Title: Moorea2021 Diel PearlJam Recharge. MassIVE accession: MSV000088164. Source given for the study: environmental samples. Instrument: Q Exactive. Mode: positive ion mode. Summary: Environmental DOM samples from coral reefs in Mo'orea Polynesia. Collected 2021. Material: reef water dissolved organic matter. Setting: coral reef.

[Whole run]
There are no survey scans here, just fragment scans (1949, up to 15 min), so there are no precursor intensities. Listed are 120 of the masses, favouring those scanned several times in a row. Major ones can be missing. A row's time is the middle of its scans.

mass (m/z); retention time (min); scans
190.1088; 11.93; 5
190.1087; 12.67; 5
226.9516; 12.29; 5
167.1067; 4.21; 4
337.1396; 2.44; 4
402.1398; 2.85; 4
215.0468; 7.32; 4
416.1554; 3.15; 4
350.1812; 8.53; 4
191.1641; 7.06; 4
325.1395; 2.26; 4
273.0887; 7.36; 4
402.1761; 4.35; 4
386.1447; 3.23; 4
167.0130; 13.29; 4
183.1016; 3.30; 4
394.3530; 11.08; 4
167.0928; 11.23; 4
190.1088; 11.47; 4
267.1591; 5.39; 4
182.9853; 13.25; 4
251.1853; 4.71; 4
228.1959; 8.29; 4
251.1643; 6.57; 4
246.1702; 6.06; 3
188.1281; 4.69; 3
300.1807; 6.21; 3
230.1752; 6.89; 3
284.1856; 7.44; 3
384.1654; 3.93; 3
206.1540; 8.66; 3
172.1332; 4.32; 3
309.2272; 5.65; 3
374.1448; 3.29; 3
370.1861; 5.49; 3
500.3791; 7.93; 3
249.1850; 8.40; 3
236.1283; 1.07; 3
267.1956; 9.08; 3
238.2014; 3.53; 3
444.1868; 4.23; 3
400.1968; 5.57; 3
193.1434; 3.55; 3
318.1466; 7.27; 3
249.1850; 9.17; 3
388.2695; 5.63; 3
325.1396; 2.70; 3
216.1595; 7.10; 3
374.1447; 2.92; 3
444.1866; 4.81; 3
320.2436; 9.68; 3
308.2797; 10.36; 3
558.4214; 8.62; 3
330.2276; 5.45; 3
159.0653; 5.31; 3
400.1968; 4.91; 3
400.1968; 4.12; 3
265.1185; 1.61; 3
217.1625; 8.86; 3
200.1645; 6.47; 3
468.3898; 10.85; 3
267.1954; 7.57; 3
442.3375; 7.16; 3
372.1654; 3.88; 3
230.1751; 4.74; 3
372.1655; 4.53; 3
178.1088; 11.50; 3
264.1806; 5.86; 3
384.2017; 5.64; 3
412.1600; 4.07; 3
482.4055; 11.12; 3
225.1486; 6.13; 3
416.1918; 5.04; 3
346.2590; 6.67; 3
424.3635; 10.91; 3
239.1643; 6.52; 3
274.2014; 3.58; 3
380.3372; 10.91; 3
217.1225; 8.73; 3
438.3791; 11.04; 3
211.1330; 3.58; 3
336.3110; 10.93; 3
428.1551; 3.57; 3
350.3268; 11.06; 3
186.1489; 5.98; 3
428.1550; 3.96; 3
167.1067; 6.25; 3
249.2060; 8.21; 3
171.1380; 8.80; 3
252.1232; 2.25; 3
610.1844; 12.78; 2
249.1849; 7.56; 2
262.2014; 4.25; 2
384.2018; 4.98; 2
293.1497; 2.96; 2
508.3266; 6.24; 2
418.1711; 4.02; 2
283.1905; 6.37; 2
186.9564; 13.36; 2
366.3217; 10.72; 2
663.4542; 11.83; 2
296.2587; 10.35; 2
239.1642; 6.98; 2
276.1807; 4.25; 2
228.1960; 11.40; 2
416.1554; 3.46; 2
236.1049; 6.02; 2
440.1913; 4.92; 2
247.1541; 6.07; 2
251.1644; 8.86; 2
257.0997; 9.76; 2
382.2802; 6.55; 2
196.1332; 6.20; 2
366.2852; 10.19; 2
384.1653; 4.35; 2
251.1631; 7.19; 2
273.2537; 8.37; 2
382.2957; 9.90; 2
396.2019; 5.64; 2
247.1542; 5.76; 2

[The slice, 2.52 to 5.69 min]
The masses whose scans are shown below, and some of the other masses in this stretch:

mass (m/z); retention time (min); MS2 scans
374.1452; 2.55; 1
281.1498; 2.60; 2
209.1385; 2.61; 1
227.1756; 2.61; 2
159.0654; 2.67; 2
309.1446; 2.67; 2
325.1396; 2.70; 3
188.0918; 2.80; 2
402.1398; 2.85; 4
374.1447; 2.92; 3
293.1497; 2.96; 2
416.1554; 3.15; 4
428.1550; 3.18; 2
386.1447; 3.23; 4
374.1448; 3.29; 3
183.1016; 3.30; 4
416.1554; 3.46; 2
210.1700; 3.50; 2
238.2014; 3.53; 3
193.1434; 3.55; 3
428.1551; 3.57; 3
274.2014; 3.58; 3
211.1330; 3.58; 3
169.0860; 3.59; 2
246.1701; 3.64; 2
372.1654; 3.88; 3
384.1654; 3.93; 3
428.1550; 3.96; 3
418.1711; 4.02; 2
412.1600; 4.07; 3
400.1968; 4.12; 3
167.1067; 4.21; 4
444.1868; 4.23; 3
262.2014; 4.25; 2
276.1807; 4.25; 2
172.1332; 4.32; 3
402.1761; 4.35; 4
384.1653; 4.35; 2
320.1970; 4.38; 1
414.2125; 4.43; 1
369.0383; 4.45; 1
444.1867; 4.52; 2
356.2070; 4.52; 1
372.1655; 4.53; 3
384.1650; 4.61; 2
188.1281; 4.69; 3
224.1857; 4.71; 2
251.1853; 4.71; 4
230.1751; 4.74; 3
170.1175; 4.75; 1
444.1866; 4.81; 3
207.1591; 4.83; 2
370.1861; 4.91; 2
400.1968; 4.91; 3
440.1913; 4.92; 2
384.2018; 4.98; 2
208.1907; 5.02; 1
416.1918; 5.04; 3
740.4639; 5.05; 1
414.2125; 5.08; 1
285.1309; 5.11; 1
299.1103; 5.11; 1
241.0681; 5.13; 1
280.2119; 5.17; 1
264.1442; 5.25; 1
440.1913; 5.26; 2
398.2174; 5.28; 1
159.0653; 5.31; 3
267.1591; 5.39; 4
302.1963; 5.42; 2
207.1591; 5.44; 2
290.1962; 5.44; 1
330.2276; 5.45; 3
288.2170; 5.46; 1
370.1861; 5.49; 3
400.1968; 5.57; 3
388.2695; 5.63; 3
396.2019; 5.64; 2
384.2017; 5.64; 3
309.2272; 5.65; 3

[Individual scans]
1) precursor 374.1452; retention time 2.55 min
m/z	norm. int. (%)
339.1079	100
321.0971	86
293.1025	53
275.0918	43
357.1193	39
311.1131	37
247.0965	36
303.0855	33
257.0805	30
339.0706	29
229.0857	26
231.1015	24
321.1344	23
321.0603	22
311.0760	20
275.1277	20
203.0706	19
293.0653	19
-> Ion C16H24NO9+, likely [M+NH4]+ of C16H20O9; structure open.
Assigned peaks: 203.0706: C12H11O3+; 229.0857: C14H13O3+; 231.1015: C14H15O3+; 247.0965: C14H15O4+; 257.0805: C15H13O4+; 275.0918: C15H15O5+; 293.0653: C14H13O7+; 293.1025: C15H17O6+; 311.0760: C14H15O8+; 311.1131: C15H19O7+ (loss of CH5NO2); 321.0971: C16H17O7+ (loss of 2 H2O + NH3); 339.1079: C16H19O8+ (loss of H2O + NH3); 357.1193: C16H21O9+ (loss of NH3)

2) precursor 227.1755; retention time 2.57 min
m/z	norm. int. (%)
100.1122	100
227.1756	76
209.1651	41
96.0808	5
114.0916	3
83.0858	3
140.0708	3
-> Ion formula C12H23N2O2+; adduct and structure open.
Assigned peaks: 96.0808: C6H10N+ (loss of C6H13NO2); 100.1122: C6H14N+ (loss of C6H9NO2); 209.1651: C12H21N2O+ (loss of H2O); 227.1756: C12H23N2O2+ (precursor)

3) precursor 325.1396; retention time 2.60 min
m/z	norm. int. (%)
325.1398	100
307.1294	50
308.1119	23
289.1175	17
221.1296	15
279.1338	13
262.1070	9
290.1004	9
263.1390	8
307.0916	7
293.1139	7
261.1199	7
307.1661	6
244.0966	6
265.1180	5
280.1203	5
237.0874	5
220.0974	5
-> Ion formula C15H21N2O6+; adduct and structure open.
Assigned peaks: 220.0974: C12H14NO3+ (loss of C3H7NO3); 221.1296: C12H17N2O2+ (loss of C3H4O4); 237.0874: C11H13N2O4+ (loss of C4H8O2); 244.0966: C14H14NO3+; 262.1070: C14H16NO4+ (loss of CH5NO2); 263.1390: C14H19N2O3+ (loss of CH2O3); 265.1180: C13H17N2O4+ (loss of C2H4O2); 279.1338: C14H19N2O4+ (loss of CH2O2); 293.1139: C14H17N2O5+ (loss of CH4O); 307.1294: C15H19N2O5+ (loss of H2O); 325.1398: C15H21N2O6+ (precursor)

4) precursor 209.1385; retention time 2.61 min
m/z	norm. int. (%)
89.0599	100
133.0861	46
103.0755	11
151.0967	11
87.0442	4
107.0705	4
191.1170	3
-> Ion C9H21O5+, likely [M+H]+ of C9H20O5; structure open.
Structure candidates for C9H20O5 [M+H]+, most likely first: 16% 2-[2-[2-(2-hydroxyethoxy)ethoxy]ethoxy]propan-1-ol, CC(CO)OCCOCCOCCO (in silico); 6% COCCOCCOCCOCCO; 78% other
Assigned peaks: 87.0442: C4H7O2+; 89.0599: C4H9O2+ (loss of C5H12O3); 103.0755: C5H11O2+ (loss of C4H10O3); 107.0705: C4H11O3+ (loss of C5H10O2); 133.0861: C6H13O3+ (loss of C3H8O2); 151.0967: C6H15O4+ (loss of C3H6O)

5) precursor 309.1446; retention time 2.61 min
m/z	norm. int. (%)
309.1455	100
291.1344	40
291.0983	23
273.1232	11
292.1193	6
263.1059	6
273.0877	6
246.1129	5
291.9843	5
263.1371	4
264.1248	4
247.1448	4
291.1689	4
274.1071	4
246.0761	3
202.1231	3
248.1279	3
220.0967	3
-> Ion formula C15H21N2O5+; adduct and structure open.
Assigned peaks: 202.1231: C13H16NO+ (loss of C2H5NO4); 220.0967: C12H14NO3+ (loss of C3H7NO2); 246.0761: C13H12NO4+; 246.1129: C14H16NO3+ (loss of CH5NO2); 247.1448: C14H19N2O2+ (loss of CH2O3); 248.1279: C14H18NO3+ (loss of CH3NO2); 273.1232: C15H17N2O3+ (loss of 2 H2O); 274.1071: C15H16NO4+ (loss of H2O + NH3); 291.1344: C15H19N2O4+ (loss of H2O); 309.1455: C15H21N2O5+ (precursor)

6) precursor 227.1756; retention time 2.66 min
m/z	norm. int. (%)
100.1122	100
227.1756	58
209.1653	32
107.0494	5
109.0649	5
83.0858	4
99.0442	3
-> Ion formula C12H23N2O2+; adduct and structure open.
Assigned peaks: 100.1122: C6H14N+ (loss of C6H9NO2); 107.0494: C7H7O+; 109.0649: C7H9O+ (loss of C5H14N2O); 209.1653: C12H21N2O+ (loss of H2O); 227.1756: C12H23N2O2+ (precursor)

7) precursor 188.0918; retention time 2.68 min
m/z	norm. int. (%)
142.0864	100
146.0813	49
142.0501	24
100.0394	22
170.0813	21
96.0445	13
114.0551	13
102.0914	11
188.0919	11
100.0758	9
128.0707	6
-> Ion C8H14NO4+, likely [M+H]+ of C8H13NO4; structure open.
Assigned peaks: 96.0445: C5H6NO+ (loss of C3H8O3); 100.0394: C4H6NO2+ (loss of C4H8O2); 100.0758: C5H10NO+ (loss of C3H4O3); 102.0914: C5H12NO+ (loss of C3H2O3); 114.0551: C5H8NO2+ (loss of C3H6O2); 128.0707: C6H10NO2+ (loss of C2H4O2); 142.0501: C6H8NO3+ (loss of C2H6O); 142.0864: C7H12NO2+ (loss of CH2O2); 146.0813: C6H12NO3+ (loss of C2H2O); 170.0813: C8H12NO3+ (loss of H2O); 188.0919: C8H14NO4+ (precursor)

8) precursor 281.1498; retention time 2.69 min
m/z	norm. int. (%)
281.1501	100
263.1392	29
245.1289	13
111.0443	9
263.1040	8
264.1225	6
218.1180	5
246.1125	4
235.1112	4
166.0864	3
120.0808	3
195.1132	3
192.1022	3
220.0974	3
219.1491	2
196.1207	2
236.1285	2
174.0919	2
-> Best ion formula, uncertain: C14H21N2O4+.
Structure candidates for C14H20N2O4 [M+H]+, most likely first: 4% NCCCC(NC(Cc1ccccc1)C(=O)O)C(=O)O; 3% CC(O)C1C(=O)C2C(C(=O)O)=C(CCCN=CN)CC21; 3% CC(O)C1C(=O)N2C(C(=O)O)=C3C(CN)CCCC3C12; 90% other
Assigned peaks: 111.0443: C6H7O2+ (loss of C8H14N2O2); 120.0808: C8H10N+ (loss of C6H11NO4); 166.0864: C9H12NO2+ (loss of C5H9NO2); 174.0919: C11H12NO+ (loss of C3H9NO3); 192.1022: C11H14NO2+ (loss of C3H7NO2); 195.1132: C10H15N2O2+ (loss of C4H6O2); 218.1180: C13H16NO2+ (loss of CH5NO2); 219.1491: C13H19N2O+ (loss of CH2O3); 220.0974: C12H14NO3+ (loss of C2H7NO); 236.1285: C13H18NO3+ (loss of CH3NO); 245.1289: C14H17N2O2+ (loss of 2 H2O); 246.1125: C14H16NO3+ (loss of H2O + NH3); 263.1392: C14H19N2O3+ (loss of H2O); 264.1225: C14H18NO4+ (loss of NH3); 281.1501: C14H21N2O4+ (precursor)

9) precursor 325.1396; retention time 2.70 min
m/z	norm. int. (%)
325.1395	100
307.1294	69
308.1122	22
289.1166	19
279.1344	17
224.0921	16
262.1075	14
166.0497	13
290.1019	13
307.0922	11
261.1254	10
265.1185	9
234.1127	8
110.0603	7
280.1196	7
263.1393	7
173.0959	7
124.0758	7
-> Ion formula C15H21N2O6+; adduct and structure open.
Assigned peaks: 110.0603: C6H8NO+; 124.0758: C7H10NO+; 166.0497: C8H8NO3+ (loss of C7H13NO3); 173.0959: C12H13O+ (loss of C3H8N2O5); 224.0921: C11H14NO4+ (loss of C4H7NO2); 234.1127: C13H16NO3+ (loss of C2H5NO3); 262.1075: C14H16NO4+ (loss of CH5NO2); 263.1393: C14H19N2O3+ (loss of CH2O3); 265.1185: C13H17N2O4+ (loss of C2H4O2); 279.1344: C14H19N2O4+ (loss of CH2O2); 290.1019: C15H16NO5+ (loss of H2O + NH3); 307.1294: C15H19N2O5+ (loss of H2O); 325.1395: C15H21N2O6+ (precursor)

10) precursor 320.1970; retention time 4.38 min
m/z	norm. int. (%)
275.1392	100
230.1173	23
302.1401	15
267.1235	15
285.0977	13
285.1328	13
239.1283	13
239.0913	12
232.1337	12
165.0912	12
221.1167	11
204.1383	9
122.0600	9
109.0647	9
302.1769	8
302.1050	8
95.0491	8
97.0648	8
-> Precursor loses C2H7N to 275.1392. By mass alone: 165.0912 C10H13O2+, 122.0600 C7H8NO+, 109.0647 C7H9O+, 97.0648 C6H9O+, 95.0491 C6H7O+. Candidate ion formulas, none certain: C17H26N3O3+, score 0.23.

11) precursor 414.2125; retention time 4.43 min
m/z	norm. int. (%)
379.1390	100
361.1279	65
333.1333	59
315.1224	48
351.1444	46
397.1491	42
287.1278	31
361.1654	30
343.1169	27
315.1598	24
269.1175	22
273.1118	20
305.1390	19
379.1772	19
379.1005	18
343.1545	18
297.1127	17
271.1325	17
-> Ion C20H32NO8+, likely [M+NH4]+ of C20H28O8; structure open.
Assigned peaks: 269.1175: C17H17O3+; 271.1325: C17H19O3+; 287.1278: C17H19O4+; 297.1127: C18H17O4+; 305.1390: C17H21O5+; 315.1224: C18H19O5+; 315.1598: C19H23O4+; 333.1333: C18H21O6+; 343.1545: C20H23O5+; 351.1444: C18H23O7+; 361.1654: C20H25O6+ (loss of 2 H2O + NH3)

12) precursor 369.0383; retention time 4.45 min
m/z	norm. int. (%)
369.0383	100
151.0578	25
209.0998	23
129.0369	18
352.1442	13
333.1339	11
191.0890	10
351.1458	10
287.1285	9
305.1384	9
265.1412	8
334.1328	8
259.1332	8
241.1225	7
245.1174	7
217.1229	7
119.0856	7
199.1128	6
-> By mass alone: 119.0856 C9H11+. Candidate ion formulas, none certain: C17H18ClO3S2+, score 0.09.

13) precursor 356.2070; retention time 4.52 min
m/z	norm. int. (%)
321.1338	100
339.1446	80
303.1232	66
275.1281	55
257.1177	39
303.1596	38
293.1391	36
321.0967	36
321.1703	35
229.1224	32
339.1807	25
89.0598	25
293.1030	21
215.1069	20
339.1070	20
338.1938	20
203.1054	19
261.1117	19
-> Ion C18H30NO6+, likely [M+NH4]+ of C18H26O6; structure open.
Assigned peaks: 89.0598: C4H9O2+; 229.1224: C15H17O2+; 257.1177: C16H17O3+; 261.1117: C15H17O4+; 275.1281: C16H19O4+; 293.1391: C16H21O5+; 303.1596: C18H23O4+ (loss of 2 H2O + NH3); 321.1703: C18H25O5+ (loss of H2O + NH3); 339.1807: C18H27O6+ (loss of NH3)

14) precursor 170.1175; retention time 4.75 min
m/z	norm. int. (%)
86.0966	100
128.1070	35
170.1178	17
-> Ion C9H16NO2+, likely [M+H]+ of C9H15NO2; structure open.
Assigned peaks: 86.0966: C5H12N+ (loss of C4H4O2); 128.1070: C7H14NO+ (loss of C2H2O); 170.1178: C9H16NO2+ (precursor)

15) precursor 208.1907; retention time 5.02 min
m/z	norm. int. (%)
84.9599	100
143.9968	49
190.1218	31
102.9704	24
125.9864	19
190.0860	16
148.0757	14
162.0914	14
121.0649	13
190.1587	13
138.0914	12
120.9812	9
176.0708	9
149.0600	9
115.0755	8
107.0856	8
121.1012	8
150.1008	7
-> Best ion formula, uncertain: C10H26NO3+. The call may need more than this one scan. Much of the strong signal is not assigned to this ion.

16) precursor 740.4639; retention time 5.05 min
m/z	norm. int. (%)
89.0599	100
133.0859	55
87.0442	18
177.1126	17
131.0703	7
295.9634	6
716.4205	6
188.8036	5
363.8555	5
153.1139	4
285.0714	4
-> [M+NH4]+ of C32H66O17, probably HO-PEG16-OH, OCCOCCOCCOCCOCCOCCOCCOCCOCCOCCOCCOCCOCCOCCOCCOCCO. Class: Organooxygen compounds.
Structure candidates for C32H66O17 [M+NH4]+, most likely first: 82% HO-PEG16-OH, OCCOCCOCCOCCOCCOCCOCCOCCOCCOCCOCCOCCOCCOCCOCCOCCO; 18% other
Assigned peaks: 87.0442: C4H7O2+; 89.0599: C4H9O2+ from *CCOCCO; 131.0703: C6H11O3+; 133.0859: C6H13O3+ from *CCOCCOCCO; 177.1126: C8H17O4+ from *CCOCCOCCOCCO

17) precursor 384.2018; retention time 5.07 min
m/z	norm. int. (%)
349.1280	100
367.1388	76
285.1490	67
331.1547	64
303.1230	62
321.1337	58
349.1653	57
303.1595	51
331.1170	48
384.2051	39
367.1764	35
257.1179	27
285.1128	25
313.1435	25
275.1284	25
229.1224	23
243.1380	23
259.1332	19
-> Ion C19H30NO7+, likely [M+NH4]+ of C19H26O7; structure open.
Assigned peaks: 243.1380: C16H19O2+; 257.1179: C16H17O3+; 259.1332: C16H19O3+; 275.1284: C16H19O4+; 285.1128: C17H17O4+; 285.1490: C18H21O3+; 303.1230: C17H19O5+; 303.1595: C18H23O4+; 313.1435: C19H21O4+; 321.1337: C17H21O6+; 331.1547: C19H23O5+ (loss of 2 H2O + NH3); 349.1653: C19H25O6+ (loss of H2O + NH3); 367.1764: C19H27O7+ (loss of NH3); 384.2051: C19H30NO7+ (precursor)

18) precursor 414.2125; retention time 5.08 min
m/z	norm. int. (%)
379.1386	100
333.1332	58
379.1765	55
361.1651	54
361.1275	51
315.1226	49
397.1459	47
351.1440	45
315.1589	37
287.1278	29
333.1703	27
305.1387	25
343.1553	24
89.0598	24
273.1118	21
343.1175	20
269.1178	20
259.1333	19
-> Ion C20H32NO8+, likely [M+NH4]+ of C20H28O8; structure open.
Assigned peaks: 89.0598: C4H9O2+; 269.1178: C17H17O3+; 287.1278: C17H19O4+; 305.1387: C17H21O5+; 315.1226: C18H19O5+; 315.1589: C19H23O4+; 333.1332: C18H21O6+; 333.1703: C19H25O5+; 343.1553: C20H23O5+; 351.1440: C18H23O7+; 361.1651: C20H25O6+ (loss of 2 H2O + NH3); 379.1765: C20H27O7+ (loss of H2O + NH3)

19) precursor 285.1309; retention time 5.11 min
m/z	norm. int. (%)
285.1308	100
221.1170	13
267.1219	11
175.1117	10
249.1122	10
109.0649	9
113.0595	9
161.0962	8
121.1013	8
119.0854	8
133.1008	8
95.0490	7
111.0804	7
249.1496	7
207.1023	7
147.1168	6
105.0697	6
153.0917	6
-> Ion C12H22NaO6+, likely [M+Na]+ of C12H22O6; structure open. This ion alone may not settle the call.
Assigned peaks: 95.0490: C6H7O+; 105.0697: C8H9+; 109.0649: C7H9O+; 111.0804: C7H11O+ (loss of C5H11NaO5); 113.0595: C6H9O2+ (loss of C6H13NaO4); 119.0854: C9H11+; 121.1013: C9H13+; 133.1008: C10H13+; 147.1168: C11H15+; 153.0917: C9H13O2+; 161.0962: C11H13O+; 207.1023: C12H15O3+; 285.1308: C12H22NaO6+ (precursor)

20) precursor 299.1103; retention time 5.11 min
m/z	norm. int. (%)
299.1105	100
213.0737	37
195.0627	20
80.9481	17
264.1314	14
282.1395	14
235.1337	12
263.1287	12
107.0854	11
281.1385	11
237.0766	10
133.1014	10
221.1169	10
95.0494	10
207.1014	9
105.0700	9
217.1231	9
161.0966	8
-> Best ion formula, uncertain: C12H20NaO7+.
Assigned peaks: 95.0494: C6H7O+; 105.0700: C8H9+; 107.0854: C8H11+ (loss of C4H9NaO7); 133.1014: C10H13+; 161.0966: C11H13O+; 195.0627: C8H12NaO4+ (loss of C4H8O3); 207.1014: C12H15O3+; 213.0737: C8H14NaO5+ (loss of C4H6O2); 299.1105: C12H20NaO7+ (precursor)

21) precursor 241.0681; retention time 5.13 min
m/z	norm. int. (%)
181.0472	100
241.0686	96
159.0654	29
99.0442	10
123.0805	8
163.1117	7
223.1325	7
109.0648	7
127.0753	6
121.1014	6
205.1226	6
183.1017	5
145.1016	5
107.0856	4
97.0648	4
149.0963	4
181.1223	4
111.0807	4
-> Ion C9H14NaO6+, likely [M+Na]+ of C9H14O6; structure open.
Structure candidates for C9H14O6 [M+Na]+, most likely first: 32% triacetin, CC(=O)OCC(COC(C)=O)OC(C)=O; 68% other
Assigned peaks: 97.0648: C6H9O+ (loss of C3H5NaO5); 99.0442: C5H7O2+ (loss of C4H7NaO4); 109.0648: C7H9O+ (loss of C2H5NaO5); 123.0805: C8H11O+ (loss of CH3NaO5); 127.0753: C7H11O2+ (loss of C2H3NaO4); 159.0654: C7H11O4+ (loss of C2H3NaO2); 181.0472: C7H10NaO4+ (loss of C2H4O2); 241.0686: C9H14NaO6+ (precursor)

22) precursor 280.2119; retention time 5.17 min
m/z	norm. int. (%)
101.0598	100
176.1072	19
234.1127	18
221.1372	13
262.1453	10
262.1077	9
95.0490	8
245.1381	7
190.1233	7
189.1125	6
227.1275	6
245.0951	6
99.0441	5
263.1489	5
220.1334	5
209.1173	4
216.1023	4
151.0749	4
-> Ion C13H30NO5+, likely [M+NH4]+ of C13H26O5; structure open.
Assigned peaks: 95.0490: C6H7O+; 99.0441: C5H7O2+; 101.0598: C5H9O2+; 151.0749: C9H11O2+

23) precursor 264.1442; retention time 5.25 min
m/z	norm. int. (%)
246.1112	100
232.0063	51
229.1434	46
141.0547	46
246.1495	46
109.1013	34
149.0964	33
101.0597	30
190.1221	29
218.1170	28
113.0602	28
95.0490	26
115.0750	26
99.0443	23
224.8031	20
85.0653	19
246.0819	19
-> Ion formula C11H22NO6+; adduct and structure open. This scan alone may not settle the call.

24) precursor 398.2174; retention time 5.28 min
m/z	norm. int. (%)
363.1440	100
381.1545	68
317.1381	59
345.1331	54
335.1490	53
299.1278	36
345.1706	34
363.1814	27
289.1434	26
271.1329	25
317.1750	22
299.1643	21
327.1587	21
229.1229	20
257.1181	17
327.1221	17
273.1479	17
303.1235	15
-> Ion C20H32NO7+, likely [M+NH4]+ of C20H28O7; structure open.
Assigned peaks: 271.1329: C17H19O3+; 273.1479: C17H21O3+; 289.1434: C17H21O4+; 299.1278: C18H19O4+; 299.1643: C19H23O3+; 303.1235: C17H19O5+; 317.1381: C18H21O5+; 317.1750: C19H25O4+; 327.1587: C20H23O4+; 335.1490: C18H23O6+; 345.1706: C20H25O5+ (loss of 2 H2O + NH3); 363.1814: C20H27O6+ (loss of H2O + NH3)

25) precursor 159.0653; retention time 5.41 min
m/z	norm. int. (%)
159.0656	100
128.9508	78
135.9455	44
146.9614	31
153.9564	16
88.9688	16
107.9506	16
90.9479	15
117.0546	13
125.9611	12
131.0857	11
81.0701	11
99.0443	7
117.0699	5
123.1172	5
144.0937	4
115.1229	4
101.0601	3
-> Reads as inorganic or metal-containing ion.

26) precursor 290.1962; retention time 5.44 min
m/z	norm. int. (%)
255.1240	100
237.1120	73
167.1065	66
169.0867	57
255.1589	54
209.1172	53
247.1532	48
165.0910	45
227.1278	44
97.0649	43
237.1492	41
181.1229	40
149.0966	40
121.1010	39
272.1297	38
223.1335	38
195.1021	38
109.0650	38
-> Best ion formula, uncertain: C14H28NO5+. The call may need more than this one scan.
Assigned peaks: 97.0649: C6H9O+ (loss of C8H19NO4); 109.0650: C7H9O+; 121.1010: C9H13+; 149.0966: C10H13O+; 181.1229: C11H17O2+; 195.1021: C11H15O3+; 209.1172: C12H17O3+; 223.1335: C13H19O3+; 227.1278: C12H19O4+; 237.1492: C14H21O3+ (loss of 2 H2O + NH3); 255.1589: C14H23O4+ (loss of H2O + NH3)

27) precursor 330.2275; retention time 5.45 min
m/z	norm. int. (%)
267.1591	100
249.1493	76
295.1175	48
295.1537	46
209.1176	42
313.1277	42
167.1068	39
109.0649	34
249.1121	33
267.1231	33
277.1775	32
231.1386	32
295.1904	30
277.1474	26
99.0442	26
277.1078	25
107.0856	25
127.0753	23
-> Tentatively Arteether, CCOC1OC2OC3(C)CCC4C(C)CCC(C1C)C24OO3 or a related isomer (C17H28O5, [M+NH4]+).
Structure candidates for C17H28O5 [M+NH4]+, most likely first: 20% Arteether, CCOC1OC2OC3(C)CCC4C(C)CCC(C1C)C24OO3; 80% other
Assigned peaks: 99.0442: C5H7O2+; 107.0856: C8H11+; 109.0649: C7H9O+; 127.0753: C7H11O2+; 167.1068: C10H15O2+ (loss of C7H17NO3); 231.1386: C15H19O2+; 249.1493: C15H21O3+; 267.1591: C15H23O4+; 295.1904: C17H27O4+ (loss of H2O + NH3)

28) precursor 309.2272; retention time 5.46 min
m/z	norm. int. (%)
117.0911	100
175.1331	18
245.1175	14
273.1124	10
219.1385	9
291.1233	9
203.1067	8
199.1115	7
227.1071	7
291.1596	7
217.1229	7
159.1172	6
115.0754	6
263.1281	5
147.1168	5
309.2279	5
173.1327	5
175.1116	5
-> Tentatively PPG (5), CC(O)COC(C)COC(C)COC(C)COC(C)CO or a related isomer (C15H32O6, [M+H]+).
Structure candidates for C15H32O6 [M+H]+, most likely first: 21% PPG (5), CC(O)COC(C)COC(C)COC(C)COC(C)CO; 7% CC(O)COC(C)COCC(C)OCC(C)OCC(C)O; 72% other
Assigned peaks: 115.0754: C6H11O2+; 117.0911: C6H13O2+ (loss of C9H20O4); 147.1168: C11H15+; 159.1172: C12H15+; 175.1331: C9H19O3+ (loss of C6H14O3); 309.2279: C15H33O6+ (precursor)

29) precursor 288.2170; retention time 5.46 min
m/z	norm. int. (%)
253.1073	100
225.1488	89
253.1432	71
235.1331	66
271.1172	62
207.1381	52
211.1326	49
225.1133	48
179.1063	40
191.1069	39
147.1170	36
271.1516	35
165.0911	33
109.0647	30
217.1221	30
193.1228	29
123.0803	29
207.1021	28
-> Ion formula C15H30NO4+; adduct and structure open.

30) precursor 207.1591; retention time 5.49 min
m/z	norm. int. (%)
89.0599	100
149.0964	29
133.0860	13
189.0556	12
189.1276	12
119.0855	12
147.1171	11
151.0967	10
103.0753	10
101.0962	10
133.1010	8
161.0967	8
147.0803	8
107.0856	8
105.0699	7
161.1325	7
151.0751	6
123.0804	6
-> Tentatively Triethylene glycol monobutyl ether, CCCCOCCOCCOCCO or a related isomer (C10H22O4, [M+H]+). Class: Organooxygen compounds.
Assigned peaks: 89.0599: C4H9O2+ (loss of C6H14O2); 101.0962: C6H13O+ (loss of C4H10O3); 103.0753: C5H11O2+ (loss of C5H12O2); 105.0699: C8H9+; 107.0856: C8H11+; 119.0855: C9H11+; 123.0804: C8H11O+; 133.0860: C6H13O3+ (loss of C4H10O); 151.0967: C6H15O4+ (loss of C4H8)

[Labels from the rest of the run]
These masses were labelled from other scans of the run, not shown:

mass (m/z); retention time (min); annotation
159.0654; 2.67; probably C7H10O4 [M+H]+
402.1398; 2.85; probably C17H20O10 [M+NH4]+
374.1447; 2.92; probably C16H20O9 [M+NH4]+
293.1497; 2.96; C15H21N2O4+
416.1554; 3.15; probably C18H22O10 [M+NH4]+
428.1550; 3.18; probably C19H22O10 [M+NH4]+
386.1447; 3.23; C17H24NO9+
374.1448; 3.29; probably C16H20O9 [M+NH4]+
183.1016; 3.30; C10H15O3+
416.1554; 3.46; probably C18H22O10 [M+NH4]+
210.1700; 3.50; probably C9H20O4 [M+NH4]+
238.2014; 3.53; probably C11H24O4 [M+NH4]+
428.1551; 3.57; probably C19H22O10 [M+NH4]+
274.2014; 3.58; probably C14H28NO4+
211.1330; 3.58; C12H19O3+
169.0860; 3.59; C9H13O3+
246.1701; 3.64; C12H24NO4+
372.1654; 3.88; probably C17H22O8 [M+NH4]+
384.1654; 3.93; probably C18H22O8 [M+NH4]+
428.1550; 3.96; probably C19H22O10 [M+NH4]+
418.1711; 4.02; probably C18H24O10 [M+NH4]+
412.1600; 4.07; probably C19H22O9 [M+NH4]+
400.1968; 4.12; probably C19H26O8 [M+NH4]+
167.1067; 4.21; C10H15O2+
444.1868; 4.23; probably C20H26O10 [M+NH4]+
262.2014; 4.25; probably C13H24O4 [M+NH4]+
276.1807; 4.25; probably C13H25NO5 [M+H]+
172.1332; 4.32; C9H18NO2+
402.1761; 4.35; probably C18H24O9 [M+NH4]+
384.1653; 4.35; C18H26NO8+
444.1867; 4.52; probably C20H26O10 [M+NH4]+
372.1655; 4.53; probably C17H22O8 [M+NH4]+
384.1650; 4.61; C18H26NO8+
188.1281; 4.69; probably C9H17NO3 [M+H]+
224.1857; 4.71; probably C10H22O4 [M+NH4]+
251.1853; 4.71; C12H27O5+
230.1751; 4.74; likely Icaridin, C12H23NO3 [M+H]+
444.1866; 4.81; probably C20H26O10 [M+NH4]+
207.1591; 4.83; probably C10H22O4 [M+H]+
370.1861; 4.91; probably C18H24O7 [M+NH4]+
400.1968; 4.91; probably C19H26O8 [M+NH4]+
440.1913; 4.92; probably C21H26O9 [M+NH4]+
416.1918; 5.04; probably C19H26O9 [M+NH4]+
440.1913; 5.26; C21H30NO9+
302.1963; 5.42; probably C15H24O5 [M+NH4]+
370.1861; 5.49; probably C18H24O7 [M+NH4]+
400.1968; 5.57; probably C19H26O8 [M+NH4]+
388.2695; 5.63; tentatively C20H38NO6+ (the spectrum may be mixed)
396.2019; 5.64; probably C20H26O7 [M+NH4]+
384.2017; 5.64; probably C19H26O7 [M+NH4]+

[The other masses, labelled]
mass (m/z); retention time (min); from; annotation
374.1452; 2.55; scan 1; probably C16H20O9 [M+NH4]+
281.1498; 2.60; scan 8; tentatively C14H21N2O4+
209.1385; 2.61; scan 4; probably C9H20O5 [M+H]+
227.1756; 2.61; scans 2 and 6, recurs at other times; C12H23N2O2+ (perhaps background, or a peak's tail)
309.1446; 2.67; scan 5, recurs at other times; C15H21N2O5+ (perhaps background, or a peak's tail)
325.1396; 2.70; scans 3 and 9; C15H21N2O6+
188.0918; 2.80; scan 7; probably C8H13NO4 [M+H]+
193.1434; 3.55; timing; probably [M+H]+ of the molecule that gives 210.1700 (C9H20O4)
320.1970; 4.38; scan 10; no label
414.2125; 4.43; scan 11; probably C20H28O8 [M+NH4]+
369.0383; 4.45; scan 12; no label
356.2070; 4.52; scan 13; probably C18H26O6 [M+NH4]+
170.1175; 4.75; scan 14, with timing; probably [M+H-H2O]+ of the molecule that gives 188.1281 (C9H17NO3)
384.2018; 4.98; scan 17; probably C19H26O7 [M+NH4]+
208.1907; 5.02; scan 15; tentatively C10H26NO3+ (the spectrum may be mixed)
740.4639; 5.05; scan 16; likely HO-PEG16-OH, C32H66O17 [M+NH4]+, usually a lab contaminant
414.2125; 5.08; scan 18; probably C20H28O8 [M+NH4]+
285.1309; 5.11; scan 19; probably C12H22O6 [M+Na]+
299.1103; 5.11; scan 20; tentatively C12H20NaO7+
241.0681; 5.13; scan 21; probably C9H14O6 [M+Na]+
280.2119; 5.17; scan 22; probably C13H26O5 [M+NH4]+
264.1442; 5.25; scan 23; probably C11H22NO6+
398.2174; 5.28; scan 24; probably C20H28O7 [M+NH4]+
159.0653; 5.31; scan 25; probably an inorganic or metal-containing ion
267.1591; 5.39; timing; probably [M+H-H2O]+ of the molecule that gives 302.1963 (C15H24O5)
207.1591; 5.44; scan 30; tentatively Triethylene glycol monobutyl ether or an isomer, C10H22O4 [M+H]+, usually a lab contaminant
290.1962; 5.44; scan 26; tentatively C14H28NO5+
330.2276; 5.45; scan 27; tentatively Arteether or an isomer, C17H28O5 [M+NH4]+
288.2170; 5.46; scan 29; probably C15H30NO4+
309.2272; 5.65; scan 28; tentatively PPG (5) or an isomer, C15H32O6 [M+H]+, usually a lab contaminant

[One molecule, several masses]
- At 3.50 min, 2 masses probably come from one molecule, C9H20O4: 210.1700 [M+NH4]+ and 193.1434 [M+H]+.
- At 4.69 min, 2 masses probably come from one molecule, C9H17NO3: 188.1281 [M+H]+ and 170.1175 [M+H-H2O]+.
- At 5.42 min, 2 masses probably come from one molecule, C15H24O5: 302.1963 [M+NH4]+ and 267.1591 [M+H-H2O]+.